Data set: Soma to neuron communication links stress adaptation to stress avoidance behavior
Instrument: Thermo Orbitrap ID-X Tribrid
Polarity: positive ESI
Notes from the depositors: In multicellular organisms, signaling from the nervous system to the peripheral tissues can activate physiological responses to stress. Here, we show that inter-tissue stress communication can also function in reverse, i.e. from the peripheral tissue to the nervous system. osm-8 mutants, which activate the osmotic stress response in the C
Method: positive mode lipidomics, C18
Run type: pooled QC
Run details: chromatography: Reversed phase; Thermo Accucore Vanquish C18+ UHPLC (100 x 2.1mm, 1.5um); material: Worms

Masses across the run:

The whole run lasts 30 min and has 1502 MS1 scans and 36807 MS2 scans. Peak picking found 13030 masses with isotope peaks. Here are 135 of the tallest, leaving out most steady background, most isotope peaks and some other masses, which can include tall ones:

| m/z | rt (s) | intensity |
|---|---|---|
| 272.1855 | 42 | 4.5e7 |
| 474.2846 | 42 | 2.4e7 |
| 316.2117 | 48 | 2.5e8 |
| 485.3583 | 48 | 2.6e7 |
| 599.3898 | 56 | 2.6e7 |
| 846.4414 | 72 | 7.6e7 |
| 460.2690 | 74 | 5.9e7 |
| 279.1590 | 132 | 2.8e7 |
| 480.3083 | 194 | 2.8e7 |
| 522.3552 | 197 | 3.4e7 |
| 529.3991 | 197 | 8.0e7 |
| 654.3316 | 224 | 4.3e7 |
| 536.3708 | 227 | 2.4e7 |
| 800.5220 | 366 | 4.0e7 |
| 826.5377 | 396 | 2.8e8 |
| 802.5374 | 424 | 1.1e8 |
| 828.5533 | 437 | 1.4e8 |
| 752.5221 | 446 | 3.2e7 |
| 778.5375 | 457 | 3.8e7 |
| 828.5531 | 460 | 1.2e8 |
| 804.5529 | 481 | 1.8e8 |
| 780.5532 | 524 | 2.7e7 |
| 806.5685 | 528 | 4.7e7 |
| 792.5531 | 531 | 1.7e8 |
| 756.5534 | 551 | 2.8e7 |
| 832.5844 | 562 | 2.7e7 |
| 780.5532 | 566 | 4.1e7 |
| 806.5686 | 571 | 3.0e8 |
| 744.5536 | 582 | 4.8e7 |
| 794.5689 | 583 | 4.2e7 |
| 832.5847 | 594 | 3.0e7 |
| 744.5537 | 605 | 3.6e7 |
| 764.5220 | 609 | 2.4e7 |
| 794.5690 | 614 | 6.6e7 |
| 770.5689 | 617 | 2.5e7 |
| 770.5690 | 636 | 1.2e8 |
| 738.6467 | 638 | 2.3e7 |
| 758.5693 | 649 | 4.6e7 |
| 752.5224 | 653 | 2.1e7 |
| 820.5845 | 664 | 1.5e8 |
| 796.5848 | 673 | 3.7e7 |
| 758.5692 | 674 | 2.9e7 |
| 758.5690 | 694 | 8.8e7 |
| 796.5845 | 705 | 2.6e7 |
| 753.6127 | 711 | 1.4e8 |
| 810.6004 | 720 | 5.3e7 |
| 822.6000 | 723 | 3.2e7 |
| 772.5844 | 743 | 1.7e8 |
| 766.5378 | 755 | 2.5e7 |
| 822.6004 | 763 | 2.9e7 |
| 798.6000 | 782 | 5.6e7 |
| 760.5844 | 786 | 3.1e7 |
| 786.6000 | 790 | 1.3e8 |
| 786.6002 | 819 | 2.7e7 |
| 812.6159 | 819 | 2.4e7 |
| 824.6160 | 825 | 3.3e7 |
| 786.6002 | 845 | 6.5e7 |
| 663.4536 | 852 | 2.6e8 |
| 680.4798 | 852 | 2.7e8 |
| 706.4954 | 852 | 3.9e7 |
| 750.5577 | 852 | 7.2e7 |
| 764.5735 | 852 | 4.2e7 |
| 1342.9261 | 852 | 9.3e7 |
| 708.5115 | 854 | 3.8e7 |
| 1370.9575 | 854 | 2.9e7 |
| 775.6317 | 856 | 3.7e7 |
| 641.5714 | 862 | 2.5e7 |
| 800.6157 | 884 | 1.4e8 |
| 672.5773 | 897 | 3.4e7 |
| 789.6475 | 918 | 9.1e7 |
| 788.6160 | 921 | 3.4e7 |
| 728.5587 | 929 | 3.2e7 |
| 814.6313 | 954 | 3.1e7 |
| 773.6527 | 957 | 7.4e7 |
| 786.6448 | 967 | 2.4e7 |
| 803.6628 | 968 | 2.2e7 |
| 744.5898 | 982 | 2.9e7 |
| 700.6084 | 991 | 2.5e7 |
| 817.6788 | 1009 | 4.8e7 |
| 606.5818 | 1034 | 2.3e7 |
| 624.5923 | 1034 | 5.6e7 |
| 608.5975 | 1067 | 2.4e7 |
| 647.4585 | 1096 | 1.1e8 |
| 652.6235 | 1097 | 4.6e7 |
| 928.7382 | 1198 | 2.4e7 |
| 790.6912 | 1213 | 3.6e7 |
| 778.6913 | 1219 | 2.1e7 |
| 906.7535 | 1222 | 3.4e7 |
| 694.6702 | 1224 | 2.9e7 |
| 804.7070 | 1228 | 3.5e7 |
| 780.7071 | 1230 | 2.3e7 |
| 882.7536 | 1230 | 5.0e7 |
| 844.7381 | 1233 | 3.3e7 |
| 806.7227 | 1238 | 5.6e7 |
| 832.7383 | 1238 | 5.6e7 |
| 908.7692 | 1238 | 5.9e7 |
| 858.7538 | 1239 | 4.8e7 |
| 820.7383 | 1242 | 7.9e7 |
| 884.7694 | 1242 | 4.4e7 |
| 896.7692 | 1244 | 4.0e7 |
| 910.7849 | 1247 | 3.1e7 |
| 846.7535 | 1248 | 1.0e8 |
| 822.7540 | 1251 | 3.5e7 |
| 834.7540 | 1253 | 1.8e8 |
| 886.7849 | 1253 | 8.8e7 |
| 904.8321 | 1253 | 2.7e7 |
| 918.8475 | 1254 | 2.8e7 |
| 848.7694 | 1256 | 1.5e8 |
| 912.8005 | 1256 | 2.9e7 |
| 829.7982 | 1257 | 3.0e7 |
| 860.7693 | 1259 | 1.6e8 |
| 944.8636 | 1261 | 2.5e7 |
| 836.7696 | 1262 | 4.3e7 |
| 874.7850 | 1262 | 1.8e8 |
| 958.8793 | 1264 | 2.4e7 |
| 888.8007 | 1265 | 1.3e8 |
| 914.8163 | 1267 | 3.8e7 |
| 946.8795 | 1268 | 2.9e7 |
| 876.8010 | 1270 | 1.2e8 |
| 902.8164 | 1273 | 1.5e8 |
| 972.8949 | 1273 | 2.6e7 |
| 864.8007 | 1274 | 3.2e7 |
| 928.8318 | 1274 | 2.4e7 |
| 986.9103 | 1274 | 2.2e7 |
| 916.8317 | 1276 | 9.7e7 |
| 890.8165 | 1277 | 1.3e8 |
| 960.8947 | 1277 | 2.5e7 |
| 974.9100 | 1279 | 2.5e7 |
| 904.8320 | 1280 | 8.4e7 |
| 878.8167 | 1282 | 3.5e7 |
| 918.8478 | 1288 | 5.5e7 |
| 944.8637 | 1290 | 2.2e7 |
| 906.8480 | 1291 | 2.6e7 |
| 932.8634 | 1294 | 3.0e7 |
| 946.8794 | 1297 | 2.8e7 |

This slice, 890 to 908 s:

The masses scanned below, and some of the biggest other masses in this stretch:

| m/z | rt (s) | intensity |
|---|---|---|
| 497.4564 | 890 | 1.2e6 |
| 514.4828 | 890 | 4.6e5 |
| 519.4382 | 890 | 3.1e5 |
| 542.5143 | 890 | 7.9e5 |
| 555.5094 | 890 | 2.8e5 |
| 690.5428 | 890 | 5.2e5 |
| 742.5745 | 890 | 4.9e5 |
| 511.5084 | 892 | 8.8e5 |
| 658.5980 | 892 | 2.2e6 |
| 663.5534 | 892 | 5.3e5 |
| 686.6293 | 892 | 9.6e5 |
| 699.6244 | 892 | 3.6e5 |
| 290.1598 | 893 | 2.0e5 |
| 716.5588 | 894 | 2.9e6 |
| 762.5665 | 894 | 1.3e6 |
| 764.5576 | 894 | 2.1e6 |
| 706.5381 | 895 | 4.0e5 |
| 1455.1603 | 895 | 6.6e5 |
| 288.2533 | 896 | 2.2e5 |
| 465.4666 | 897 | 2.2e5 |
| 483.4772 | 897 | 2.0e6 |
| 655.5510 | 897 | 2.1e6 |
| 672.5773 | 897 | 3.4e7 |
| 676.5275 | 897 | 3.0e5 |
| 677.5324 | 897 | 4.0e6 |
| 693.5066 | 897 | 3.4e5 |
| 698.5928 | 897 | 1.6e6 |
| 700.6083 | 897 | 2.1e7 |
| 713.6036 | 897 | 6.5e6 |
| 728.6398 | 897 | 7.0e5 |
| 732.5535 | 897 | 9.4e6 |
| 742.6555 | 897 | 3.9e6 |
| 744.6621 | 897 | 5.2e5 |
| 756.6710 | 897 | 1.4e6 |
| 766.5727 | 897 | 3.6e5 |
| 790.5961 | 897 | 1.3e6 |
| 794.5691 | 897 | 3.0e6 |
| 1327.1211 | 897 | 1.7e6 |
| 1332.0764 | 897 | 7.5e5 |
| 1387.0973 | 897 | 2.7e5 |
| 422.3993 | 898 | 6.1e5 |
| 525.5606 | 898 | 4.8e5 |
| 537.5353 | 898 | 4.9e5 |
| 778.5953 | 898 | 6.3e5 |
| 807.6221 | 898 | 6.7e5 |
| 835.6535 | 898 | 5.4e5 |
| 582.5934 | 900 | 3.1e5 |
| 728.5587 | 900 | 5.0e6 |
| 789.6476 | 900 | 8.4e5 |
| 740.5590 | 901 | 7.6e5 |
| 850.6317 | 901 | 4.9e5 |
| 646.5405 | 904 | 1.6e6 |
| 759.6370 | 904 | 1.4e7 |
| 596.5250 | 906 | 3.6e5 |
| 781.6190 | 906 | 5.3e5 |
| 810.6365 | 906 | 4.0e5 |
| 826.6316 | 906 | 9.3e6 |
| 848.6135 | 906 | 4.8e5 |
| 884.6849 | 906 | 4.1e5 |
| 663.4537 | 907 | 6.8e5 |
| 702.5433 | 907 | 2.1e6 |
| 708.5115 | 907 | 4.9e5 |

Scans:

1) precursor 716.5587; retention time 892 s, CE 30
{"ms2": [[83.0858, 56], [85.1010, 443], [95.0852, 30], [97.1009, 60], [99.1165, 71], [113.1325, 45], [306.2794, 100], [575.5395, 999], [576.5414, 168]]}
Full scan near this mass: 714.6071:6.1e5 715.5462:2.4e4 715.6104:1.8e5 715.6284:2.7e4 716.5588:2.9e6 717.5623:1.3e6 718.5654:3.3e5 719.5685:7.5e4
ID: Ion formula probably C40H79NO7P+.
Annotated peaks:
575.5395 C38H71O3+
306.2794 C20H36NO+
113.1325 C8H17+
99.1165 C7H15+
97.1009 C7H13+
85.1010 C6H13+
83.0858 C6H11+

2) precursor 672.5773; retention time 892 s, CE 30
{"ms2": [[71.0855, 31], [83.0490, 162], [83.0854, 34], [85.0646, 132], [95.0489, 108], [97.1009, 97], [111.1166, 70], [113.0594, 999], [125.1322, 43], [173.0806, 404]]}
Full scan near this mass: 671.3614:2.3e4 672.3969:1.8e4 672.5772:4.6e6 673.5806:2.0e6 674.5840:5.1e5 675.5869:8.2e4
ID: Ion formula probably C39H78NO7+. Confidence 0.82.
Annotated peaks:
173.0806 C8H13O4+
125.1322 C9H17+
113.0594 C6H9O2+
111.1166 C8H15+
97.1009 C7H13+
95.0489 C6H7O+
85.0646 C5H9O+
83.0490 C5H7O+

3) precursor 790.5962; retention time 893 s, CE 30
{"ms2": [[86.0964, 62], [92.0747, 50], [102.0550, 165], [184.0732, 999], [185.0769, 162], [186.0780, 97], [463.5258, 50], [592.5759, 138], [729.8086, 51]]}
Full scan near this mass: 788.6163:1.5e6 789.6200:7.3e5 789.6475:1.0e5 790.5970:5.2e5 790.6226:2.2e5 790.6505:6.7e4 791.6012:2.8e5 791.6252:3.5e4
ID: By mass alone: 102.0550 C4H8NO2+, 86.0964 C5H12N+.

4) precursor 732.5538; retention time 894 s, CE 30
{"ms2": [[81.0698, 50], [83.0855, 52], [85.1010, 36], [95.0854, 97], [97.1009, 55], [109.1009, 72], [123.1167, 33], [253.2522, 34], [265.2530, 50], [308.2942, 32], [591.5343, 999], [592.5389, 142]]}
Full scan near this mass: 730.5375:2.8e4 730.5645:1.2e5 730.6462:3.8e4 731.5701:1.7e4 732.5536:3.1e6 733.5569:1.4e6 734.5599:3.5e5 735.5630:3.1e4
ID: Level 3: PE 35:1 | C40H78NO8P | [M+H]+. Only the total of carbons and double bonds is known.
Annotated peaks:
591.5343 C38H71O4+
265.2530 C18H33O+
109.1009 C8H13+
97.1009 C7H13+
95.0854 C7H11+
83.0855 C6H11+
81.0698 C6H9+

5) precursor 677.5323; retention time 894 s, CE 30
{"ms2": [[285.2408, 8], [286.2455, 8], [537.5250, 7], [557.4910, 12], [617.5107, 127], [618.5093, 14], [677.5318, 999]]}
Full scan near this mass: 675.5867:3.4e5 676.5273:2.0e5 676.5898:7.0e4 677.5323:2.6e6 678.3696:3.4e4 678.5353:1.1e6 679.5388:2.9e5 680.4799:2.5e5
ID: Comes out with scan 2, and together they fit one molecule, C39H74O7, as [M+NH4]+ there and [M+Na]+ here. So this ion is probably C39H74NaO7+.
Annotated peaks:
677.5318 C39H74NaO7+ (precursor)
617.5107 C37H70NaO5+ (C2H4O2 lost)

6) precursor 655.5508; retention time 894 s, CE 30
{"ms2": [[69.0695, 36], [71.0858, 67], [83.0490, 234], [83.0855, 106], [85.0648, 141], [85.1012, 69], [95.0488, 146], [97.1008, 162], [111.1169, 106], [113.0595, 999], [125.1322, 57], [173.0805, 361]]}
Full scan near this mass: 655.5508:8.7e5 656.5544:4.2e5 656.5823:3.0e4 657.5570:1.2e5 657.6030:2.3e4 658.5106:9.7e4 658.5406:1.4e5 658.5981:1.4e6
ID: Elutes with scan 5, and together they fit one molecule, C39H74O7, as [M+Na]+ there and [M+H]+ here. That would make the ion C39H75O7+.
Annotated peaks:
173.0805 C8H13O4+
125.1322 C9H17+
113.0595 C6H9O2+
111.1169 C8H15+
97.1008 C7H13+
95.0488 C6H7O+
85.1012 C6H13+
85.0648 C5H9O+
83.0855 C6H11+
83.0490 C5H7O+
71.0858 C5H11+

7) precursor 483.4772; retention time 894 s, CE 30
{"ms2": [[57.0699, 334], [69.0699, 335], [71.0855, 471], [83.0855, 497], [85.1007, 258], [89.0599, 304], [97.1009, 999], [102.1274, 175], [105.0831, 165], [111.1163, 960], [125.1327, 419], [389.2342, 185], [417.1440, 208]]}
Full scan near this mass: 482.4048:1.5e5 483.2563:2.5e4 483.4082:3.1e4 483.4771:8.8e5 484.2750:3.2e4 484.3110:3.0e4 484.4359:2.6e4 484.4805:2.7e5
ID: C31H63O3+; most likely C31H62O3 as [M+H]+. No structure assigned. Confidence 0.84.
Annotated peaks:
125.1327 C9H17+
111.1163 C8H15+
97.1009 C7H13+
85.1007 C6H13+
83.0855 C6H11+
71.0855 C5H11+
69.0699 C5H9+
57.0699 C4H9+
Possible structures for C31H62O3 [M+H]+ (probability):
CC(=O)OCCCCCCCCCCCCCCCCCCCCCCCCCCCCCO (in silico) (0.14)
3-hydroxy-2,4-dimethylheptacosyl acetate, CCCCCCCCCCCCCCCCCCCCCCCC(C)C(O)C(C)COC(C)=O (0.04)
other (0.82)

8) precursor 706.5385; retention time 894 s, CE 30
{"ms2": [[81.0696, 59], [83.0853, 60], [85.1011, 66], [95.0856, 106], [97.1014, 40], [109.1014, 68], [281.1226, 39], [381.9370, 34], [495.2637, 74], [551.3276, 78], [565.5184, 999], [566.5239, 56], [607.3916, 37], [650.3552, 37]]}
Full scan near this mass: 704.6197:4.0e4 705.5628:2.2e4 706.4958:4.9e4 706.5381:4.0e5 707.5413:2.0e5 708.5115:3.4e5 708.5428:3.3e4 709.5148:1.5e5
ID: PE 33:0, C38H76NO8P, [M+H]+; phosphatidylethanolamine by its class-specific fragments.
Annotated peaks:
565.5184 C36H69O4+
109.1014 C8H13+
95.0856 C7H11+
85.1011 C6H13+
83.0853 C6H11+
81.0696 C6H9+

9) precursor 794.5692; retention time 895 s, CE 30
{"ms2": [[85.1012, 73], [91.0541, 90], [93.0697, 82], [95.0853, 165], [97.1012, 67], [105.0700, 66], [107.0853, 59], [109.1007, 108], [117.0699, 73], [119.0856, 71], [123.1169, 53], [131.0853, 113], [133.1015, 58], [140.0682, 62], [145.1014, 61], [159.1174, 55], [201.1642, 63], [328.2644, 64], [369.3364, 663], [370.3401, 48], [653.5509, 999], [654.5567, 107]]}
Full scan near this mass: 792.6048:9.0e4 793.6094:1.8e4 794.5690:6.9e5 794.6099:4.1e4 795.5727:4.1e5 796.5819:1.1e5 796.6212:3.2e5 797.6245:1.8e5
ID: PE 40:5, C45H80NO8P, [M+H]+; phosphatidylethanolamine by its class-specific fragments. Only the total of carbons and double bonds is known.
Annotated peaks:
653.5509 C43H73O4+
369.3364 C23H45O3+
201.1642 C15H21+
159.1174 C12H15+
145.1014 C11H13+
133.1015 C10H13+
131.0853 C10H11+
123.1169 C9H15+
119.0856 C9H11+
117.0699 C9H9+
109.1007 C8H13+
107.0853 C8H11+
105.0700 C8H9+
97.1012 C7H13+
95.0853 C7H11+
93.0697 C7H9+
91.0541 C7H7+
85.1012 C6H13+

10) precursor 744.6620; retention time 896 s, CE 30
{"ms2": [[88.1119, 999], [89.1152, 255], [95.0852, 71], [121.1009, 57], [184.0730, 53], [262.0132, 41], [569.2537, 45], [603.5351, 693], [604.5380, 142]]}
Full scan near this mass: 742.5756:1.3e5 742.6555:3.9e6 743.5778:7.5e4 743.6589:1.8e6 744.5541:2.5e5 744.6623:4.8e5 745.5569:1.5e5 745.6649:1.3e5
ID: By mass alone: 121.1009 C9H13+, 95.0852 C7H11+, 88.1119 C5H14N+. Tentative formulas, best first: C44H91NO5P+, score 0.23.

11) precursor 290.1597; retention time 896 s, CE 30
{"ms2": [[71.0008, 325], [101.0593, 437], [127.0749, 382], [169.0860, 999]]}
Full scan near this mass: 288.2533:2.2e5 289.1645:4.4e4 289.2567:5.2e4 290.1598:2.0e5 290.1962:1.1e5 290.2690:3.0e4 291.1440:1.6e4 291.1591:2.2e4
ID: Composition C13H24NO6+; not identified further. Confidence 0.98.
Annotated peaks:
169.0860 C9H13O3+
127.0749 C7H11O2+
101.0593 C5H9O2+

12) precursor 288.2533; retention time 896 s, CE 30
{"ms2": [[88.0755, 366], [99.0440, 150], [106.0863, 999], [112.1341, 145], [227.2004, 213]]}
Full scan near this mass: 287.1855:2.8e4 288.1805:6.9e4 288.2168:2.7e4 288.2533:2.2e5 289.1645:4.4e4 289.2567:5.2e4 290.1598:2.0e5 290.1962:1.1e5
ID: Lauryl diethanolamide, CCCCCCCCCCCC(=O)N(CCO)CCO or a close isomer (C16H33NO3, [M+H]+). Confidence 0.98. Likely class: Fatty Acyls.
Annotated peaks:
227.2004 C14H27O2+ (C2H7NO lost)
106.0863 C4H12NO2+
99.0440 C5H7O2+
88.0755 C4H10NO+
Possible structures for C16H33NO3 [M+H]+ (probability):
Lauryl diethanolamide, CCCCCCCCCCCC(=O)N(CCO)CCO (0.16)
other (0.84)

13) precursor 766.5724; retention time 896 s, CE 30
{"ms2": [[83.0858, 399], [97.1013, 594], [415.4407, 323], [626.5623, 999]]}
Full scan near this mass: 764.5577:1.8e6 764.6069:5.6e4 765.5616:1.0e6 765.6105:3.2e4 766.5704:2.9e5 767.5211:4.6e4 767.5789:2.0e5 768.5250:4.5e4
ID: Ion formula probably C44H81NO7P+. This scan alone may not settle the call. Confidence 0.81.
Annotated peaks:
626.5623 C38H77NO3P+
97.1013 C7H13+
83.0858 C6H11+

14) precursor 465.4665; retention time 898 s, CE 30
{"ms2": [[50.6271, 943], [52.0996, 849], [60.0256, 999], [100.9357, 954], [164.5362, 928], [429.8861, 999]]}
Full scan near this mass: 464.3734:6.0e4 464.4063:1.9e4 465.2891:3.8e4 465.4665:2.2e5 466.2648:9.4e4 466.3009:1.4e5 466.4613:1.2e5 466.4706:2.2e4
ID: Ion formula probably C31H61O2+. This scan alone may not settle the call. Much of the strong signal is not assigned to this ion.

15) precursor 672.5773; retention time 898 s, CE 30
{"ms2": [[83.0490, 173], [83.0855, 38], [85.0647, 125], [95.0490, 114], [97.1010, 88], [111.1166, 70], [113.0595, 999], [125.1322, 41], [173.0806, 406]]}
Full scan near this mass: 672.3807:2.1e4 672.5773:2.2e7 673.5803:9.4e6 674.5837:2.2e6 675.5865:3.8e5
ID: Appears at about the same time as scan 5, and the two masses fit one molecule, C39H74O7, as [M+Na]+ there and [M+NH4]+ here. The ion is then C39H78NO7+.
Annotated peaks:
173.0806 C8H13O4+
125.1322 C9H17+
113.0595 C6H9O2+
111.1166 C8H15+
97.1010 C7H13+
95.0490 C6H7O+
85.0647 C5H9O+
83.0490 C5H7O+

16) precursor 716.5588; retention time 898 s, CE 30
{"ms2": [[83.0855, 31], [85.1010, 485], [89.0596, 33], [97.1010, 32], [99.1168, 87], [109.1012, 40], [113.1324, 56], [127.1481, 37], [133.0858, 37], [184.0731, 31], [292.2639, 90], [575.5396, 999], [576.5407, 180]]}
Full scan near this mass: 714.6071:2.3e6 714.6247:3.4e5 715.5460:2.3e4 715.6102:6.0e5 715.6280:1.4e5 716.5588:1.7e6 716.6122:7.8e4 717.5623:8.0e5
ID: Composition C40H79NO7P+; not identified further. Confidence 0.97.
Annotated peaks:
575.5396 C38H71O3+
292.2639 C19H34NO+
113.1324 C8H17+
99.1168 C7H15+
85.1010 C6H13+

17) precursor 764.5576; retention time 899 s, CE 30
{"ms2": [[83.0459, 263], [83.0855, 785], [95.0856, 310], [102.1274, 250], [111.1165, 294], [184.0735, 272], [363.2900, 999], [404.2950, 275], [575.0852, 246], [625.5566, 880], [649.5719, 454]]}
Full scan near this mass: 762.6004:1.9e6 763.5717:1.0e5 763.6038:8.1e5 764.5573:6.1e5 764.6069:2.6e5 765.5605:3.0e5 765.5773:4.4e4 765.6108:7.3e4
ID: By mass alone: 111.1165 C8H15+, 102.1274 C6H16N+, 95.0856 C7H11+, 83.0855 C6H11+.

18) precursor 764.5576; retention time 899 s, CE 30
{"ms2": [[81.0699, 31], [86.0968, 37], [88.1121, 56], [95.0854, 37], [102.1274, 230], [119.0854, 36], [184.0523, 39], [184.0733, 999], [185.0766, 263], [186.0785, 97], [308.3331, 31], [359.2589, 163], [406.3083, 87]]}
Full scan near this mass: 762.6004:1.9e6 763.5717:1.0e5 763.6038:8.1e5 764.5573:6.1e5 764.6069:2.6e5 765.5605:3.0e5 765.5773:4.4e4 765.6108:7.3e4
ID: Level 3: PC O-36:6 | C44H78NO7P | [M+H]+.
Annotated peaks:
406.3083 C21H45NO4P+
184.0733 C5H15NO4P+
102.1274 C6H16N+
88.1121 C5H14N+

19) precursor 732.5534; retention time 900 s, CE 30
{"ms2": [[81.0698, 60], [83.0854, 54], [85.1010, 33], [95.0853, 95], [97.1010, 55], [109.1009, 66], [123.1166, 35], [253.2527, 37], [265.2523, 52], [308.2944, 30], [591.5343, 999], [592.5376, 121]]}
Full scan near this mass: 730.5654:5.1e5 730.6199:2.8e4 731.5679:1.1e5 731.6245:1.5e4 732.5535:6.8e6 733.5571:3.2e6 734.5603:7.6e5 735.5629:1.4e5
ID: [M+H]+ of PE 35:1, C40H78NO8P (rule-based lipid annotation).
Annotated peaks:
591.5343 C38H71O4+
265.2523 C18H33O+
109.1009 C8H13+
97.1010 C7H13+
95.0853 C7H11+
83.0854 C6H11+
81.0698 C6H9+

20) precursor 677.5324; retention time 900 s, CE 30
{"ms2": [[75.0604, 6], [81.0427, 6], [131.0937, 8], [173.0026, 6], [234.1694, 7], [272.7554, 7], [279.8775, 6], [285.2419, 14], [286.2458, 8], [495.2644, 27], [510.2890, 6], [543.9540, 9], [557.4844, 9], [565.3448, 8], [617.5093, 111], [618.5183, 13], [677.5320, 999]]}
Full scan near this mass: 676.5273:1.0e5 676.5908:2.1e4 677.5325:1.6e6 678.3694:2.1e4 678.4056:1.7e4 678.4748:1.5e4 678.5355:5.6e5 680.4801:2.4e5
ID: Appears at about the same time as scan 2, and together they fit one molecule, C39H74O7, as [M+NH4]+ there and [M+Na]+ here. That would make the ion C39H74NaO7+.
Annotated peaks:
677.5320 C39H74NaO7+ (precursor)
617.5093 C37H70NaO5+ (C2H4O2 lost)
285.2419 C17H33O3+

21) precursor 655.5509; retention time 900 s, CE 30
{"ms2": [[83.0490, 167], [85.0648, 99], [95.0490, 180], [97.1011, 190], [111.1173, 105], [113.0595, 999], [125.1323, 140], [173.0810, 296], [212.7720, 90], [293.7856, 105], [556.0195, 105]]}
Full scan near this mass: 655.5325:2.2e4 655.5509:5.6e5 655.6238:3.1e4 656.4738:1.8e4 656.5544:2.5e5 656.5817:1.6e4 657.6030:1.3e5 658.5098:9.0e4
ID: Comes out with scan 5, and together they fit one molecule, C39H74O7, as [M+Na]+ there and [M+H]+ here. So this ion is probably C39H75O7+.
Annotated peaks:
173.0810 C8H13O4+
125.1323 C9H17+
113.0595 C6H9O2+
111.1173 C8H15+
97.1011 C7H13+
95.0490 C6H7O+
85.0648 C5H9O+
83.0490 C5H7O+

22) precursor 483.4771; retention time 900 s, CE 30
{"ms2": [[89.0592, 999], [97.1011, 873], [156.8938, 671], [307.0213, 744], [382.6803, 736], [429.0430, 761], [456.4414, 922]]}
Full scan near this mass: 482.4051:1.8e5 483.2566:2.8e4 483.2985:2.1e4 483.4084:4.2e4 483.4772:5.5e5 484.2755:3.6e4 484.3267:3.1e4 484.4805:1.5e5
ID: Ion formula probably C31H63O3+. This scan alone may not settle the call. Much of the strong signal is not assigned to this ion.

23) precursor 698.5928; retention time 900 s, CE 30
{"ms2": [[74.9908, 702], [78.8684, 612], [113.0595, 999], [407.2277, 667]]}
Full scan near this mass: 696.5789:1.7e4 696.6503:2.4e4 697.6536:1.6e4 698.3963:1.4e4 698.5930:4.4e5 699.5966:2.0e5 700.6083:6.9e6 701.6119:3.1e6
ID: Ion formula probably C41H80NO7+. This scan alone may not settle the call. Much of the strong signal is not assigned to this ion.

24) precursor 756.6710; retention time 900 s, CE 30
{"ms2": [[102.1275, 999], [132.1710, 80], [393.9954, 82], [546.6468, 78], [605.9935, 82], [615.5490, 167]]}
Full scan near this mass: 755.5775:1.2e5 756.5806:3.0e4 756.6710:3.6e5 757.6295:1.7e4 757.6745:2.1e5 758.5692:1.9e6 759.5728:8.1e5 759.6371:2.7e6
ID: Ion formula probably C45H90NO7+. This scan alone may not settle the call. Confidence 0.72.

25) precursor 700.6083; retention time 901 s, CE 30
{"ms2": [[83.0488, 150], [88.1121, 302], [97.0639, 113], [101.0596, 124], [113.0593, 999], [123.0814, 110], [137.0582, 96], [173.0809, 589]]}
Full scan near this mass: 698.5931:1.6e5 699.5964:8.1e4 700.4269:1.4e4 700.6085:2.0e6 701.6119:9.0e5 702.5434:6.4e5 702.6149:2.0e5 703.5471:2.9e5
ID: Composition C41H82NO7+; not identified further. This scan alone may not settle the call. Confidence 0.93.
Annotated peaks:
173.0809 C8H13O4+
113.0593 C6H9O2+
101.0596 C5H9O2+
97.0639 C6H9O+
83.0488 C5H7O+

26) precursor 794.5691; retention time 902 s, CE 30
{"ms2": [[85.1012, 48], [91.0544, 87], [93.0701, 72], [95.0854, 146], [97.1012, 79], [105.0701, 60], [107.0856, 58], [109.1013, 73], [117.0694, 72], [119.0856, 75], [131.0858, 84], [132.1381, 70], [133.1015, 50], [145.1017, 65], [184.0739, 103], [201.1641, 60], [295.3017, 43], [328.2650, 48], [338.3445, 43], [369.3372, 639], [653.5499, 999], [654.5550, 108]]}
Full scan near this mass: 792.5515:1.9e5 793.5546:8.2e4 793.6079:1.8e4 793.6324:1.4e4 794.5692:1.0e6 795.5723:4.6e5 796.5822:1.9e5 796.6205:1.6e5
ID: Composition C45H81NO8P+; not identified further. Confidence 1.00.
Annotated peaks:
653.5499 C43H73O4+
201.1641 C15H21+
184.0739 C5H15NO4P+
145.1017 C11H13+
133.1015 C10H13+
132.1381 C7H18NO+
131.0858 C10H11+
119.0856 C9H11+
117.0694 C9H9+
109.1013 C8H13+
107.0856 C8H11+
105.0701 C8H9+
97.1012 C7H13+
95.0854 C7H11+
93.0701 C7H9+
91.0544 C7H7+
85.1012 C6H13+

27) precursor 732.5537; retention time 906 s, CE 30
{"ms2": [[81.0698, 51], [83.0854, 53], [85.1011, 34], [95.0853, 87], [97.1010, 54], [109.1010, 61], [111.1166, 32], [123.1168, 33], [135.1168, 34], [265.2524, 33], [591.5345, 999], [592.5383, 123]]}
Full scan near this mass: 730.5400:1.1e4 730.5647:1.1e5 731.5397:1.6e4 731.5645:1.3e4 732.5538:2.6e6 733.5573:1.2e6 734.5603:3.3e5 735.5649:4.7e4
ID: phosphatidylethanolamine; PE 35:1; C40H78NO8P; [M+H]+.
Annotated peaks:
591.5345 C38H71O4+
109.1010 C8H13+
97.1010 C7H13+
95.0853 C7H11+
83.0854 C6H11+
81.0698 C6H9+

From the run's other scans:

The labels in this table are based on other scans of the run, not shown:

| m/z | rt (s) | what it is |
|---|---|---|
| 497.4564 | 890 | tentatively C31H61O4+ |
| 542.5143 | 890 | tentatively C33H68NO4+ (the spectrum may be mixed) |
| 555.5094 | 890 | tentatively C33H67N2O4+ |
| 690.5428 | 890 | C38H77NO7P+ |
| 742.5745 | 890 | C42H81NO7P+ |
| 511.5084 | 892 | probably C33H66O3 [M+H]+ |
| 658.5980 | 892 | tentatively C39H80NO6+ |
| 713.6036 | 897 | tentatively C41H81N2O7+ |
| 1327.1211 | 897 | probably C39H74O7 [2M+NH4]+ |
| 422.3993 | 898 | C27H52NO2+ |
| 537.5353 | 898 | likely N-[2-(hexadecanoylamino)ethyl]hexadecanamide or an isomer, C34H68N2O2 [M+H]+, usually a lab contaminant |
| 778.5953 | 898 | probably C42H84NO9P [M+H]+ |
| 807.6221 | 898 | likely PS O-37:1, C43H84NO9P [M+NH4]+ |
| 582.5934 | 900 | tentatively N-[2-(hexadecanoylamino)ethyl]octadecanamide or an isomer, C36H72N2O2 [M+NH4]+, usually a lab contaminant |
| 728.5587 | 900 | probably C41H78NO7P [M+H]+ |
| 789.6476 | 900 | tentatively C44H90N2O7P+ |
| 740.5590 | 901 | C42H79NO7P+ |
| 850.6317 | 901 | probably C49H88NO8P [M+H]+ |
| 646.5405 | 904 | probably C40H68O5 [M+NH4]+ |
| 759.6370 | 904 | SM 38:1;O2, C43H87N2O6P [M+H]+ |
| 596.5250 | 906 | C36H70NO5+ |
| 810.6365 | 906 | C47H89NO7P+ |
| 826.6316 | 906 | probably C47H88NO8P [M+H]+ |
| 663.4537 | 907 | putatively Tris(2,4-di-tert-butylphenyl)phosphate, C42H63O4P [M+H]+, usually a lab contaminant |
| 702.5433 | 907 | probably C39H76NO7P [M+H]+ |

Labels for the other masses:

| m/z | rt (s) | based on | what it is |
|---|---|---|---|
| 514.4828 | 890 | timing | probably [M+NH4]+ of the molecule that gives 497.4564 (tentatively C31H60O4) |
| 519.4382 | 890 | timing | probably [M+Na]+ of the molecule that gives 497.4564 (tentatively C31H60O4) |
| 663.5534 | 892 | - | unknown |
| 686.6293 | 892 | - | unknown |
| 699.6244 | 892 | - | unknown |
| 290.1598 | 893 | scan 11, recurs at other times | C13H24NO6+ (perhaps background, or a peak's tail) |
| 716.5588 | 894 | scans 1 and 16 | tentatively C40H79NO7P+ |
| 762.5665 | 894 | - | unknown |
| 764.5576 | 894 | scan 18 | PC O-36:6, C44H78NO7P [M+H]+ |
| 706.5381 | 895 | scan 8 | PE 33:0, C38H76NO8P [M+H]+ |
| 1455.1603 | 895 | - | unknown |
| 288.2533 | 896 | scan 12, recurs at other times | Lauryl diethanolamide or an isomer, C16H33NO3 [M+H]+, usually a lab contaminant (perhaps background, or a peak's tail) |
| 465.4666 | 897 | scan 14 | tentatively C31H61O2+ (the spectrum may be mixed) |
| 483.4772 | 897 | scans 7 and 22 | probably C31H62O3 [M+H]+ |
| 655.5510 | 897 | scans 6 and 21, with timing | probably [M+H]+ of the molecule that gives 677.5324 (C39H74O7) |
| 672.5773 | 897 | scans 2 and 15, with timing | probably [M+NH4]+ of the molecule that gives 677.5324 (C39H74O7) |
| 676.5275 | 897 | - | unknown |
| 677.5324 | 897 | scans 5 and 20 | probably C39H74O7 [M+Na]+ |
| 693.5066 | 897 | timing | probably [M+K]+ of the molecule that gives 677.5324 (C39H74O7) |
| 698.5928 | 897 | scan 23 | tentatively C41H80NO7+ (the spectrum may be mixed) |
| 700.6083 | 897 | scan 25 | probably C41H82NO7+ |
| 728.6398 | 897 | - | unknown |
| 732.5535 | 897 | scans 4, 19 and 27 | PE 35:1, C40H78NO8P [M+H]+ |
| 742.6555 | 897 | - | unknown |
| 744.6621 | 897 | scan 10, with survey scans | probably an isotope peak of 742.6555 |
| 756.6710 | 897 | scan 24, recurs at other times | tentatively C45H90NO7+ (perhaps background, or a peak's tail) |
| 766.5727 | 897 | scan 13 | tentatively C44H81NO7P+ |
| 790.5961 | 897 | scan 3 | unknown |
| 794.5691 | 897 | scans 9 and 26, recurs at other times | PE 40:5, C45H80NO8P [M+H]+ (perhaps background, or a peak's tail) |
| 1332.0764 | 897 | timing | probably [2M+Na]+ of the molecule that gives 677.5324 (C39H74O7) |
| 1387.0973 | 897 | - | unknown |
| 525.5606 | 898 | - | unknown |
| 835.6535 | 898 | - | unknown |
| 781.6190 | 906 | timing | probably [M+Na]+ of the molecule that gives 759.6370 (SM 38:1;O2) |
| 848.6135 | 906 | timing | probably [M+Na]+ of the molecule that gives 826.6316 (C47H88NO8P) |
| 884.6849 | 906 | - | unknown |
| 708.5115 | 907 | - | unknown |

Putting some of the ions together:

- At 890 s, 3 masses probably come from one molecule, C31H60O4: 497.4564 [M+H]+, 519.4382 [M+Na]+ and 514.4828 [M+NH4]+.
- At 897 s, 5 masses probably come from one molecule, C39H74O7: 677.5324 [M+Na]+, 655.5510 [M+H]+, 672.5773 [M+NH4]+, 693.5066 [M+K]+ and 1332.0764 [2M+Na]+.
- At 904 s, 2 masses probably come from one molecule, SM 38:1;O2 (C43H87N2O6P): 759.6370 [M+H]+ and 781.6190 [M+Na]+.
- At 906 s, 2 masses probably come from one molecule, C47H88NO8P: 826.6316 [M+H]+ and 848.6135 [M+Na]+.